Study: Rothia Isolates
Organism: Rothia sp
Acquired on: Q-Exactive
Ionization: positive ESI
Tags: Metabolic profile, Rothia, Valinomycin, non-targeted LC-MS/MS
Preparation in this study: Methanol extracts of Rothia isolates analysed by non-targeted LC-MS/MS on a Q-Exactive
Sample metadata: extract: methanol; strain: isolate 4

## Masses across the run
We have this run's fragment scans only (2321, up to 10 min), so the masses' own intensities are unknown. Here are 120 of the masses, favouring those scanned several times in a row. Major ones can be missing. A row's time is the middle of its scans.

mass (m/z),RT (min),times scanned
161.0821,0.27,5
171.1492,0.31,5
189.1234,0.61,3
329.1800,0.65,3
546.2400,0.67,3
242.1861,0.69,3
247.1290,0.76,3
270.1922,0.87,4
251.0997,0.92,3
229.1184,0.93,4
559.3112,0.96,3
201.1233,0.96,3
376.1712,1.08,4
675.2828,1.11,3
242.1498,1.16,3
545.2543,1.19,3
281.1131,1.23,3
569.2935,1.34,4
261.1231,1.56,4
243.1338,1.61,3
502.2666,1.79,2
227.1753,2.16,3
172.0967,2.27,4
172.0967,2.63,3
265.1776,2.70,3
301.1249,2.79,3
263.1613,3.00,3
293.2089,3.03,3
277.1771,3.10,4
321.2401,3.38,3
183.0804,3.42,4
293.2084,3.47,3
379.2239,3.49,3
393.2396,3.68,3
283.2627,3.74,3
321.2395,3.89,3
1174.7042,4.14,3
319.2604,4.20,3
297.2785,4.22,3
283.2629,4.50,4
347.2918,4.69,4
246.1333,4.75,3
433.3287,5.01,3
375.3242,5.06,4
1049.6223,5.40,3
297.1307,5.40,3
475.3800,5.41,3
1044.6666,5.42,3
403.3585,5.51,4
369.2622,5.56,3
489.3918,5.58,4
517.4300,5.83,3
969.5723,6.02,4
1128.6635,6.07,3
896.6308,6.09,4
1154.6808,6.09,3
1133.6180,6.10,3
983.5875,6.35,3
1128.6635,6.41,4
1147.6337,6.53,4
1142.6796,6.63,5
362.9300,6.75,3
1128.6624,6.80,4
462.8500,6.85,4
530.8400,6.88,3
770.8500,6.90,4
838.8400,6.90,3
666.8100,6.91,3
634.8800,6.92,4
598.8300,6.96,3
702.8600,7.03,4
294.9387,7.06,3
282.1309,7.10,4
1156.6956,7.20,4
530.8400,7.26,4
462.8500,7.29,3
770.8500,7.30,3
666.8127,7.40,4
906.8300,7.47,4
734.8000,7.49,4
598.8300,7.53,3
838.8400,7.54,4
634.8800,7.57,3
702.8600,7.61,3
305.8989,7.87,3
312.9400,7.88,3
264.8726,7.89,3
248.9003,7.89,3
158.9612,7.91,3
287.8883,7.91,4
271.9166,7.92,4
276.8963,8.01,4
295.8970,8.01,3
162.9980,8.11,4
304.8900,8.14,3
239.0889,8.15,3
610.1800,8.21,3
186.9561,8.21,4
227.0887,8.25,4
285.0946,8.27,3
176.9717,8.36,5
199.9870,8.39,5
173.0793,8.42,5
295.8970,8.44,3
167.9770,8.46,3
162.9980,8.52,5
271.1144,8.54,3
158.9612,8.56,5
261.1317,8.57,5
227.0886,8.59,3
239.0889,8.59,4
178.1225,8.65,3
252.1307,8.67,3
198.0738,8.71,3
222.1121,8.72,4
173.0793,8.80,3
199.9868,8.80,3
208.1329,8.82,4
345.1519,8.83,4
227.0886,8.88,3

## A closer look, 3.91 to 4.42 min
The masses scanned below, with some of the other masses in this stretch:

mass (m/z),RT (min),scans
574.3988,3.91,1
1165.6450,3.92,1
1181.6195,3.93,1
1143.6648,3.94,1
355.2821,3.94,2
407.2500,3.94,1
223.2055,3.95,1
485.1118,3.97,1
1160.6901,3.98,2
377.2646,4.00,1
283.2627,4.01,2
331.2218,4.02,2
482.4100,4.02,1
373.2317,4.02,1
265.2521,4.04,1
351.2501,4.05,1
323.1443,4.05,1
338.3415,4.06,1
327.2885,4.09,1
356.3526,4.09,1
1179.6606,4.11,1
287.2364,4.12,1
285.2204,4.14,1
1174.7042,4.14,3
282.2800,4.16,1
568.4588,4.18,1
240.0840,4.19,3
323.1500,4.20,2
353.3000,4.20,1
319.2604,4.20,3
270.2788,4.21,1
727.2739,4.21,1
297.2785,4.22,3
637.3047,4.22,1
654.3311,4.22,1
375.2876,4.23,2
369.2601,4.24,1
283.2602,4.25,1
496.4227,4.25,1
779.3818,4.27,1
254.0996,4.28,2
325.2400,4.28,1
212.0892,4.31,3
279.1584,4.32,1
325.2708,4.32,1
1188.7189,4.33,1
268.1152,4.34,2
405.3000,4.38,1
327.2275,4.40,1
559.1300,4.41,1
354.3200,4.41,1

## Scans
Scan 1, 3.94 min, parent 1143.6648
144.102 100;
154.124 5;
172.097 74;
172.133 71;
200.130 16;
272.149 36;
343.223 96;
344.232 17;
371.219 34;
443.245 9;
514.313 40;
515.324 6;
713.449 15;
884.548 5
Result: Best ion formula, uncertain: C55H95N6O19+. (p = 0.51).
Peaks:
884.548 C45H78N3O14+
514.313 C25H44N3O8+
344.232 C20H30N3O2+
272.149 C13H22NO5+
200.130 C13H16N2+•
172.133 C9H18NO2+
172.097 C8H14NO3+
154.124 C9H16NO+
144.102 C7H14NO2+

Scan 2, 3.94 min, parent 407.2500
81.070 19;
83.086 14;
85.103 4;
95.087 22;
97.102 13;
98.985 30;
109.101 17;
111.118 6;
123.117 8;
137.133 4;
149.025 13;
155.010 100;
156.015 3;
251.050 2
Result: Small ions: 123.117 C9H15+, 109.101 C8H13+, 97.102 C7H13+, 83.086 C6H11+, 81.070 C6H9+.

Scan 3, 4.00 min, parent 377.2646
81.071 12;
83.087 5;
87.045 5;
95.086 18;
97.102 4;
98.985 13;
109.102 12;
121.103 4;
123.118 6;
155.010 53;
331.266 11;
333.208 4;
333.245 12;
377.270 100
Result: Small ions: 109.102 C8H13+, 95.086 C7H11+, 81.071 C6H9+.

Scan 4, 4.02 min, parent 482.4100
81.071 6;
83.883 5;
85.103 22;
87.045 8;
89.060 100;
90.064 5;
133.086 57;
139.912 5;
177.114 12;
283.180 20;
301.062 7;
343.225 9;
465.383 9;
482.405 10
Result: Small ions: 133.086 C6H13O3+, 89.060 C4H9O2+. Possible markers: 133.086 (polyethylene glycol unit), 89.060 (polyethylene glycol unit).

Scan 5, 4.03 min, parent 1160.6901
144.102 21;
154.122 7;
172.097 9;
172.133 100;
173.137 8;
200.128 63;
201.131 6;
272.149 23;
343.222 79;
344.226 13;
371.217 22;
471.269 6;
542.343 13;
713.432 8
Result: Small ions: 172.133 C9H18NO2+, 172.097 C8H14NO3+, 154.122 C9H16NO+, 144.102 C7H14NO2+.

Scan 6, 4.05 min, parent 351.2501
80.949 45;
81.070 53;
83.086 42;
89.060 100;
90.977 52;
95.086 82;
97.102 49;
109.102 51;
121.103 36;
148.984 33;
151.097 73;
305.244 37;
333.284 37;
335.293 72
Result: Precursor loses CH2O2 to 305.244. Small ions: 151.097 C6H15O4+, 109.102 C8H13+, 95.086 C7H11+, 89.060 C4H9O2+, 81.070 C6H9+. Possible markers: 89.060 (polyethylene glycol unit).

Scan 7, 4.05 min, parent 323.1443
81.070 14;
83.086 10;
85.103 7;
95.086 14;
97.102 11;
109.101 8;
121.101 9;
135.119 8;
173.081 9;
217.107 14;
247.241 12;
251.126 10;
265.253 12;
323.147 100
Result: Small ions: 121.101 C9H13+, 109.101 C8H13+, 97.102 C7H13+, 95.086 C7H11+, 83.086 C6H11+, 81.070 C6H9+. Ranked ion formulas (unconfirmed): C12H23N2O8+ 0.16.

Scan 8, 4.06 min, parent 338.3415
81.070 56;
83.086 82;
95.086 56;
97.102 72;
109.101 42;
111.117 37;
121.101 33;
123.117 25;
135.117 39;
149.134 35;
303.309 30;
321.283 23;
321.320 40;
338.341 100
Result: Likely formula C22H43NO ([M+H]+, ion C22H44NO+). (p = 0.97). Likely class: Fatty Acyls.
Peaks:
338.341 C22H44NO+ precursor
135.117 C10H15+
123.117 C9H15+
121.101 C9H13+
111.117 C8H15+
109.101 C8H13+
97.102 C7H13+
95.086 C7H11+
83.086 C6H11+
81.070 C6H9+

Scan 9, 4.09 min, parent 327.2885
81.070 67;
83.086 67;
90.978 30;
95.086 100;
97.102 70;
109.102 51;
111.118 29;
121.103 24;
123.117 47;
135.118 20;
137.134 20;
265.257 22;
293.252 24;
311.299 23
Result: Ranked ion formulas (unconfirmed): C20H39O3+ 0.61. Under C20H39O3+: fragments: 123.117 C9H15+, 109.102 C8H13+, 97.102 C7H13+, 95.086 C7H11+, 83.086 C6H11+, 81.070 C6H9+.

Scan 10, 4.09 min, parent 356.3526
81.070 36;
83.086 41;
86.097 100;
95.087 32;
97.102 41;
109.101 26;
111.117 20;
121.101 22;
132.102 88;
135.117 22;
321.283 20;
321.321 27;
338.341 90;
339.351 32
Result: Likely formula C22H45NO2 ([M+H]+, ion C22H46NO2+). (p = 0.88).
Peaks:
338.341 C22H44NO+ loss of H2O
135.117 C10H15+
132.102 C6H14NO2+
121.101 C9H13+
111.117 C8H15+
109.101 C8H13+
97.102 C7H13+
86.097 C5H12N+
83.086 C6H11+
81.070 C6H9+

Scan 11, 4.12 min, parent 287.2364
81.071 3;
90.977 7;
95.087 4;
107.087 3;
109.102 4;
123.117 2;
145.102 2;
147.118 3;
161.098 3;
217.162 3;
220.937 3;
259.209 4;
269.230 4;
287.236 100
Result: Likely formula C20H30O ([M+H]+, ion C20H31O+).

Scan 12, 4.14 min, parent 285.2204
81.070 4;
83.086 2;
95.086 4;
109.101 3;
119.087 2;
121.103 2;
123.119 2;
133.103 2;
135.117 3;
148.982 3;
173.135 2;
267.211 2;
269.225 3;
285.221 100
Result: Ranked ion formulas (unconfirmed): C20H29O+ 0.72. Under C20H29O+: assigned product ions: 267.211 C20H27+, 135.117 C10H15+, 109.101 C8H13+, 95.086 C7H11+, 83.086 C6H11+, 81.070 C6H9+.

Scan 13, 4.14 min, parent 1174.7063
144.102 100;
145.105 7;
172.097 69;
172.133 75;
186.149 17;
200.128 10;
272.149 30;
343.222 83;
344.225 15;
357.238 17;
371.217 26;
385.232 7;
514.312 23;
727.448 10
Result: Small ions: 172.133 C9H18NO2+, 172.097 C8H14NO3+, 144.102 C7H14NO2+.

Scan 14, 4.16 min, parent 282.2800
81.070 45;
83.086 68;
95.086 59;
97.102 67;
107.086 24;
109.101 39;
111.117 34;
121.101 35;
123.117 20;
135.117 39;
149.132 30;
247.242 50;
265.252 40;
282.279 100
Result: Composition C18H36NO+; not identified further. (p = 1.00).
Peaks:
282.279 C18H36NO+ precursor
265.252 C18H33O+ loss of NH3
247.242 C18H31+ loss of H2O + NH3
149.132 C11H17+
135.117 C10H15+
123.117 C9H15+ loss of C9H21NO
121.101 C9H13+
111.117 C8H15+ loss of C10H21NO
109.101 C8H13+ loss of C10H23NO
107.086 C8H11+
97.102 C7H13+ loss of C11H23NO
95.086 C7H11+ loss of C11H25NO
83.086 C6H11+ loss of C12H25NO
81.070 C6H9+

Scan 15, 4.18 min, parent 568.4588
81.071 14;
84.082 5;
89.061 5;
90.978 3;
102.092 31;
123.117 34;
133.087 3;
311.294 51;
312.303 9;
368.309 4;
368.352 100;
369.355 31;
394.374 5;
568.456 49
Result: Likely formula C33H61NO6 ([M+H]+, ion C33H62NO6+). (p = 0.95). Likely class: Fatty Acyls.
Peaks:
568.456 C33H62NO6+ precursor
368.352 C23H46NO2+
311.294 C20H39O2+
123.117 C9H15+
102.092 C5H12NO+
Possible structures for C33H61NO6 [M+H]+ (probability):
CCCCCCCCCCCCCCCCCC(=O)OCCN1C(C)(C)CC(OC(=O)CCC(=O)O)CC1(C)C (in silico): 0.22
none of these: 0.78

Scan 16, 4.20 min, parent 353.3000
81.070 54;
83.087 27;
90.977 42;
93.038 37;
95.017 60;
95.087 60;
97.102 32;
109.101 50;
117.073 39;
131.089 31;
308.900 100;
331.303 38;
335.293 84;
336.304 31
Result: Small ions: 109.101 C8H13+, 97.102 C7H13+, 81.070 C6H9+.

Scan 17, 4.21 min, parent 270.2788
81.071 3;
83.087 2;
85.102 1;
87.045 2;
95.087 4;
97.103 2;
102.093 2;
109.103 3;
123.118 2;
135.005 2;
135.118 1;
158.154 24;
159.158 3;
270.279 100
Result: Small ions: 158.154 C9H20NO+. Ranked ion formulas (unconfirmed): C17H36NO+ 0.09.

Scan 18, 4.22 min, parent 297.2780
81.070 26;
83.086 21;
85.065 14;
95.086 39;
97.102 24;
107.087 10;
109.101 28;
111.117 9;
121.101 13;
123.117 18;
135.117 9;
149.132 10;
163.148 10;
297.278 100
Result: Likely formula C19H36O2 ([M+H]+, ion C19H37O2+). (p = 0.83).
Peaks:
297.278 C19H37O2+ precursor
163.148 C12H19+
149.132 C11H17+
135.117 C10H15+
123.117 C9H15+ loss of C10H22O2
121.101 C9H13+
111.117 C8H15+ loss of C11H22O2
109.101 C8H13+ loss of C11H24O2
97.102 C7H13+
95.086 C7H11+
85.065 C5H9O+
83.086 C6H11+
81.070 C6H9+

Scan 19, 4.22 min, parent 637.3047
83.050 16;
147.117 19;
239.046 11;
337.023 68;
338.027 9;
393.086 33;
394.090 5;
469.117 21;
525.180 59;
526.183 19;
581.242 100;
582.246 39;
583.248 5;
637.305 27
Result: Best ion formula, uncertain: C33H51O8P2+. (p = 0.58).
Peaks:
637.305 C33H51O8P2+ precursor
581.242 C29H43O8P2+ loss of C4H8
525.180 C25H35O8P2+ loss of C8H16
469.117 C21H27O8P2+ loss of C12H24
393.086 C15H23O8P2+
337.023 C11H15O8P2+
239.046 C11H12O4P+
147.117 C11H15+
83.050 C5H7O+
Possible structures for C33H50O8P2 [M+H]+ (probability):
CC(C)(C)c1ccc(OP2(=O)OCC3(CO2)COP(=O)(Oc2ccc(C(C)(C)C)cc2C(C)(C)C)OC3)c(C(C)(C)C)c1: 0.47
none of these: 0.53

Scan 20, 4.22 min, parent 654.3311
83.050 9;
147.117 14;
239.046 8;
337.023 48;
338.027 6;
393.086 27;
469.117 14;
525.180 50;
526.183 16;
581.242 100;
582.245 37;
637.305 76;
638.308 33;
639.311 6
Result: Tentatively CC(C)(C)c1ccc(OP2(=O)OCC3(CO2)COP(=O)(Oc2ccc(C(C)(C)C)cc2C(C)(C)C)OC3)c(C(C)(C)C)c1 (C33H50O8P2, [M+NH4]+). (p = 0.64).
Peaks:
637.305 C33H51O8P2+ loss of NH3
581.242 C29H43O8P2+ loss of C4H11N
525.180 C25H35O8P2+ loss of C8H19N
469.117 C21H27O8P2+ loss of C12H27N
393.086 C15H23O8P2+
337.023 C11H15O8P2+
239.046 C11H12O4P+
147.117 C11H15+
83.050 C5H7O+
Possible structures for C33H50O8P2 [M+NH4]+ (probability):
CC(C)(C)c1ccc(OP2(=O)OCC3(CO2)COP(=O)(Oc2ccc(C(C)(C)C)cc2C(C)(C)C)OC3)c(C(C)(C)C)c1: 0.64
none of these: 0.36

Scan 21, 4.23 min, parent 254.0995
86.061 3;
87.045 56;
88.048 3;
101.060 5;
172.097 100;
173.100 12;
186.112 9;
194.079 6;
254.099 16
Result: Tentatively 2-[acetyl(2-acetyloxyethyl)amino]ethyl acetate, CC(=O)OCCN(CCOC(C)=O)C(C)=O (C10H17NO5, [M+Na]+). (p = 0.65).
Peaks:
254.099 C10H17NNaO5+ precursor
194.079 C8H13NNaO3+ loss of C2H4O2
186.112 C9H16NO3+ loss of CHNaO2
172.097 C8H14NO3+ loss of C2H3NaO2
101.060 C5H9O2+ loss of C5H8NNaO3
87.045 C4H7O2+ loss of C6H10NNaO3
Possible structures for C10H17NO5 [M+Na]+ (probability):
2-[acetyl(2-acetyloxyethyl)amino]ethyl acetate, CC(=O)OCCN(CCOC(C)=O)C(C)=O: 0.65
none of these: 0.35

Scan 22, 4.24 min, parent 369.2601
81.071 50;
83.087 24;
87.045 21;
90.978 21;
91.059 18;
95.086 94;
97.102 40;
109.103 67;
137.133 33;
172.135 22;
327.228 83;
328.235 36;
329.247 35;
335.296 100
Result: Small ions: 95.086 C7H11+.

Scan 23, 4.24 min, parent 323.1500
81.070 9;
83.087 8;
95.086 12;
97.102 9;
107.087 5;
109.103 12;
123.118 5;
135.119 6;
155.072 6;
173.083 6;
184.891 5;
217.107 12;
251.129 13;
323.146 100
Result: Small ions: 97.102 C7H13+, 95.086 C7H11+, 81.070 C6H9+.

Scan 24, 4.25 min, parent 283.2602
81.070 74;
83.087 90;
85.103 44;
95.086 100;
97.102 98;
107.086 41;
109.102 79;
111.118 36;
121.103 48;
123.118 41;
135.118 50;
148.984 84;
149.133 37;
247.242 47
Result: Small ions: 81.070 C6H9+.

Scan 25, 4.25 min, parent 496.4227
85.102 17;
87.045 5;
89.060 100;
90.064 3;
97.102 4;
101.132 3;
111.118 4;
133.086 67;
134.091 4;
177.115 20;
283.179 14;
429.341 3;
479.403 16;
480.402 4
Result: Small ions: 133.086 C6H13O3+, 89.060 C4H9O2+, 85.102 C6H13+. Possible markers: 133.086 (polyethylene glycol unit), 89.060 (polyethylene glycol unit).

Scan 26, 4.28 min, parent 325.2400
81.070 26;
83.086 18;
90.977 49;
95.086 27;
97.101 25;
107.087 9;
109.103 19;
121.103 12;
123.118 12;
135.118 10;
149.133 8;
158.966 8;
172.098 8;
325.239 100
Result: Small ions: 97.101 C7H13+, 95.086 C7H11+, 83.086 C6H11+, 81.070 C6H9+.

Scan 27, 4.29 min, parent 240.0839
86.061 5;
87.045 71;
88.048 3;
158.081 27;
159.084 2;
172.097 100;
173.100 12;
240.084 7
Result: Small ions: 172.097 C8H14NO3+, 158.081 C7H12NO3+, 87.045 C4H7O2+. Ranked ion formulas (unconfirmed): C9H15NNaO5+ 0.32.

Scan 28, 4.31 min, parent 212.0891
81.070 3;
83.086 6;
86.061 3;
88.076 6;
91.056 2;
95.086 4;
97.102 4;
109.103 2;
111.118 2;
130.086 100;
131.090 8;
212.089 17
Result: Likely formula C8H15NO4 ([M+Na]+, ion C8H15NNaO4+). (p = 0.76).
Peaks:
212.089 C8H15NNaO4+ precursor
130.086 C6H12NO2+ loss of C2H3NaO2
88.076 C4H10NO+ loss of C4H5NaO3
83.086 C6H11+ loss of C2H4NNaO4
Possible structures for C8H15NO4 [M+Na]+ (probability):
CC(=O)OCCN(CCO)C(C)=O (in silico): 0.15
none of these: 0.85

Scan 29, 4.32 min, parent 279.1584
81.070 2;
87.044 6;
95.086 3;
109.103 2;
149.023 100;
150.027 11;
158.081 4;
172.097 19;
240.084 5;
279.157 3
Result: Likely formula C16H22O4 ([M+H]+, ion C16H23O4+). (p = 0.75).
Peaks:
279.157 C16H23O4+ precursor
149.023 C8H5O3+ loss of C8H18O
87.044 C4H7O2+ loss of C12H16O2
Possible structures for C16H22O4 [M+H]+ (probability):
Dibutyl phthalate, CCCCOC(=O)c1ccccc1C(=O)OCCCC: 0.26
Diisobutyl phthalate, CC(C)COC(=O)c1ccccc1C(=O)OCC(C)C: 0.03
none of these: 0.71

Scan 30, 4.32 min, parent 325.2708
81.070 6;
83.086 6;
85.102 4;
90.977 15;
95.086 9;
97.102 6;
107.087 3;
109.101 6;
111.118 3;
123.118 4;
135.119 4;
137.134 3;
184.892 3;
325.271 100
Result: Small ions: 109.101 C8H13+, 97.102 C7H13+, 95.086 C7H11+, 83.086 C6H11+, 81.070 C6H9+.

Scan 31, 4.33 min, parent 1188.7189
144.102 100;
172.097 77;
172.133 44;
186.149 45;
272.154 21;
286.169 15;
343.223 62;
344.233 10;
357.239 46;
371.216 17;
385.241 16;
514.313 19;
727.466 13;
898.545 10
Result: Best ion formula, uncertain: C57H102N7O19+. (p = 0.51).
Peaks:
385.241 C13H33N6O7+
344.233 C20H30N3O2+
343.223 C17H31N2O5+
186.149 C10H20NO2+
172.133 C9H18NO2+
172.097 C8H14NO3+
144.102 C7H14NO2+

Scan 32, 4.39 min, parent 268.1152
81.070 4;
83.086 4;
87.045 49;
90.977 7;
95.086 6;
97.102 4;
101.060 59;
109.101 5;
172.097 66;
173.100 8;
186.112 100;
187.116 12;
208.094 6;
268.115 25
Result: Small ions: 172.097 C8H14NO3+, 109.101 C8H13+, 101.060 C5H9O2+, 95.086 C7H11+, 87.045 C4H7O2+.

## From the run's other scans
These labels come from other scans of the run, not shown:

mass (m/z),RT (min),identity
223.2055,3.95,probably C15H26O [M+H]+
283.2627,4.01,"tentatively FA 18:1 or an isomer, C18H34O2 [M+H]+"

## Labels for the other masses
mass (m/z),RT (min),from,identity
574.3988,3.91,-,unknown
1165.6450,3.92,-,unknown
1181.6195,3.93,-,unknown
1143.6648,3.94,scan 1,tentatively C55H95N6O19+
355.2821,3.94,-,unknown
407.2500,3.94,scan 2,unknown
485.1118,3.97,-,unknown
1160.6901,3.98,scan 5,unknown
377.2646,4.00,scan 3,unknown
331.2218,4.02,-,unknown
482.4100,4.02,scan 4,unknown
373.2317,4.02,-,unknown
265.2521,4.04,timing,probably [M+H-H2O]+ of the molecule that gives 283.2627 (tentatively FA 18:1 or an isomer)
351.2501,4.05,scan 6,unknown
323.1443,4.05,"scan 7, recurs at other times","unknown (perhaps background, or a peak's tail)"
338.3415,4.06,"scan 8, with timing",probably [M+H-H2O]+ of the molecule that gives 356.3526 (C22H45NO2)
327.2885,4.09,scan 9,unknown
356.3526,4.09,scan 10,probably C22H45NO2 [M+H]+
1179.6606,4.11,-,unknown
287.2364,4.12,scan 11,probably C20H30O [M+H]+
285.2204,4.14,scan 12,unknown
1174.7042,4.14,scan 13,unknown
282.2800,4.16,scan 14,C18H36NO+
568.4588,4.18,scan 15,probably C33H61NO6 [M+H]+
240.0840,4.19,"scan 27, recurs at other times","unknown (perhaps background, or a peak's tail)"
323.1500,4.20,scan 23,unknown
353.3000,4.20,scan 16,unknown
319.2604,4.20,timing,probably [M+Na]+ of the molecule that gives 297.2785 (C19H36O2)
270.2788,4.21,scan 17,unknown
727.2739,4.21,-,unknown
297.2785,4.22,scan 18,probably C19H36O2 [M+H]+
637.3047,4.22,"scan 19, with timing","probably [M+H]+ of the molecule that gives 654.3311 (C33H50O8P2), usually a lab contaminant"
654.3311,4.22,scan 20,"tentatively CC(C)(C)c1ccc(OP2(=O)OCC3(CO2)COP(=O)(Oc2ccc(C(C)(C)C)cc2C(C)(C)C)OC3)c(C(C)(C)C)c1, C33H50O8P2 [M+NH4]+, usually a lab contaminant"
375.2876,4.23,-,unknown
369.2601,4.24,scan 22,unknown
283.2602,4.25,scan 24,unknown
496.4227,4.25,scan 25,unknown
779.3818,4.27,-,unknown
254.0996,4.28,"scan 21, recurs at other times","tentatively 2-[acetyl(2-acetyloxyethyl)amino]ethyl acetate, C10H17NO5 [M+Na]+, usually a lab contaminant (perhaps background, or a peak's tail)"
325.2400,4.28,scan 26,unknown
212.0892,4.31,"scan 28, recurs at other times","probably C8H15NO4 [M+Na]+ (perhaps background, or a peak's tail)"
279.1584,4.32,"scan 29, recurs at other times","probably C16H22O4 [M+H]+ (perhaps background, or a peak's tail)"
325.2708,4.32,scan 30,unknown
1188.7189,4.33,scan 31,tentatively C57H102N7O19+
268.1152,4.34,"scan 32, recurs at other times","unknown (perhaps background, or a peak's tail)"
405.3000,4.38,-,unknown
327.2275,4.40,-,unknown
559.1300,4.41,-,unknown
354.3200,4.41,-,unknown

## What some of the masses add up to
- At 4.01 min, 2 masses probably come from one molecule, tentatively FA 18:1 or an isomer (C18H34O2): 283.2627 [M+H]+ and 265.2521 [M+H-H2O]+.
- At 4.09 min, 2 masses probably come from one molecule, C22H45NO2: 356.3526 [M+H]+ and 338.3415 [M+H-H2O]+.
- At 4.22 min, 2 masses probably come from one molecule, C19H36O2: 297.2785 [M+H]+ and 319.2604 [M+Na]+.
- At 4.22 min, 2 masses probably come from one molecule, tentatively CC(C)(C)c1ccc(OP2(=O)OCC3(CO2)COP(=O)(Oc2ccc(C(C)(C)C)cc2C(C)(C)C)OC3)c(C(C)(C)C)c1 (C33H50O8P2), usually a lab contaminant: 654.3311 [M+NH4]+ and 637.3047 [M+H]+.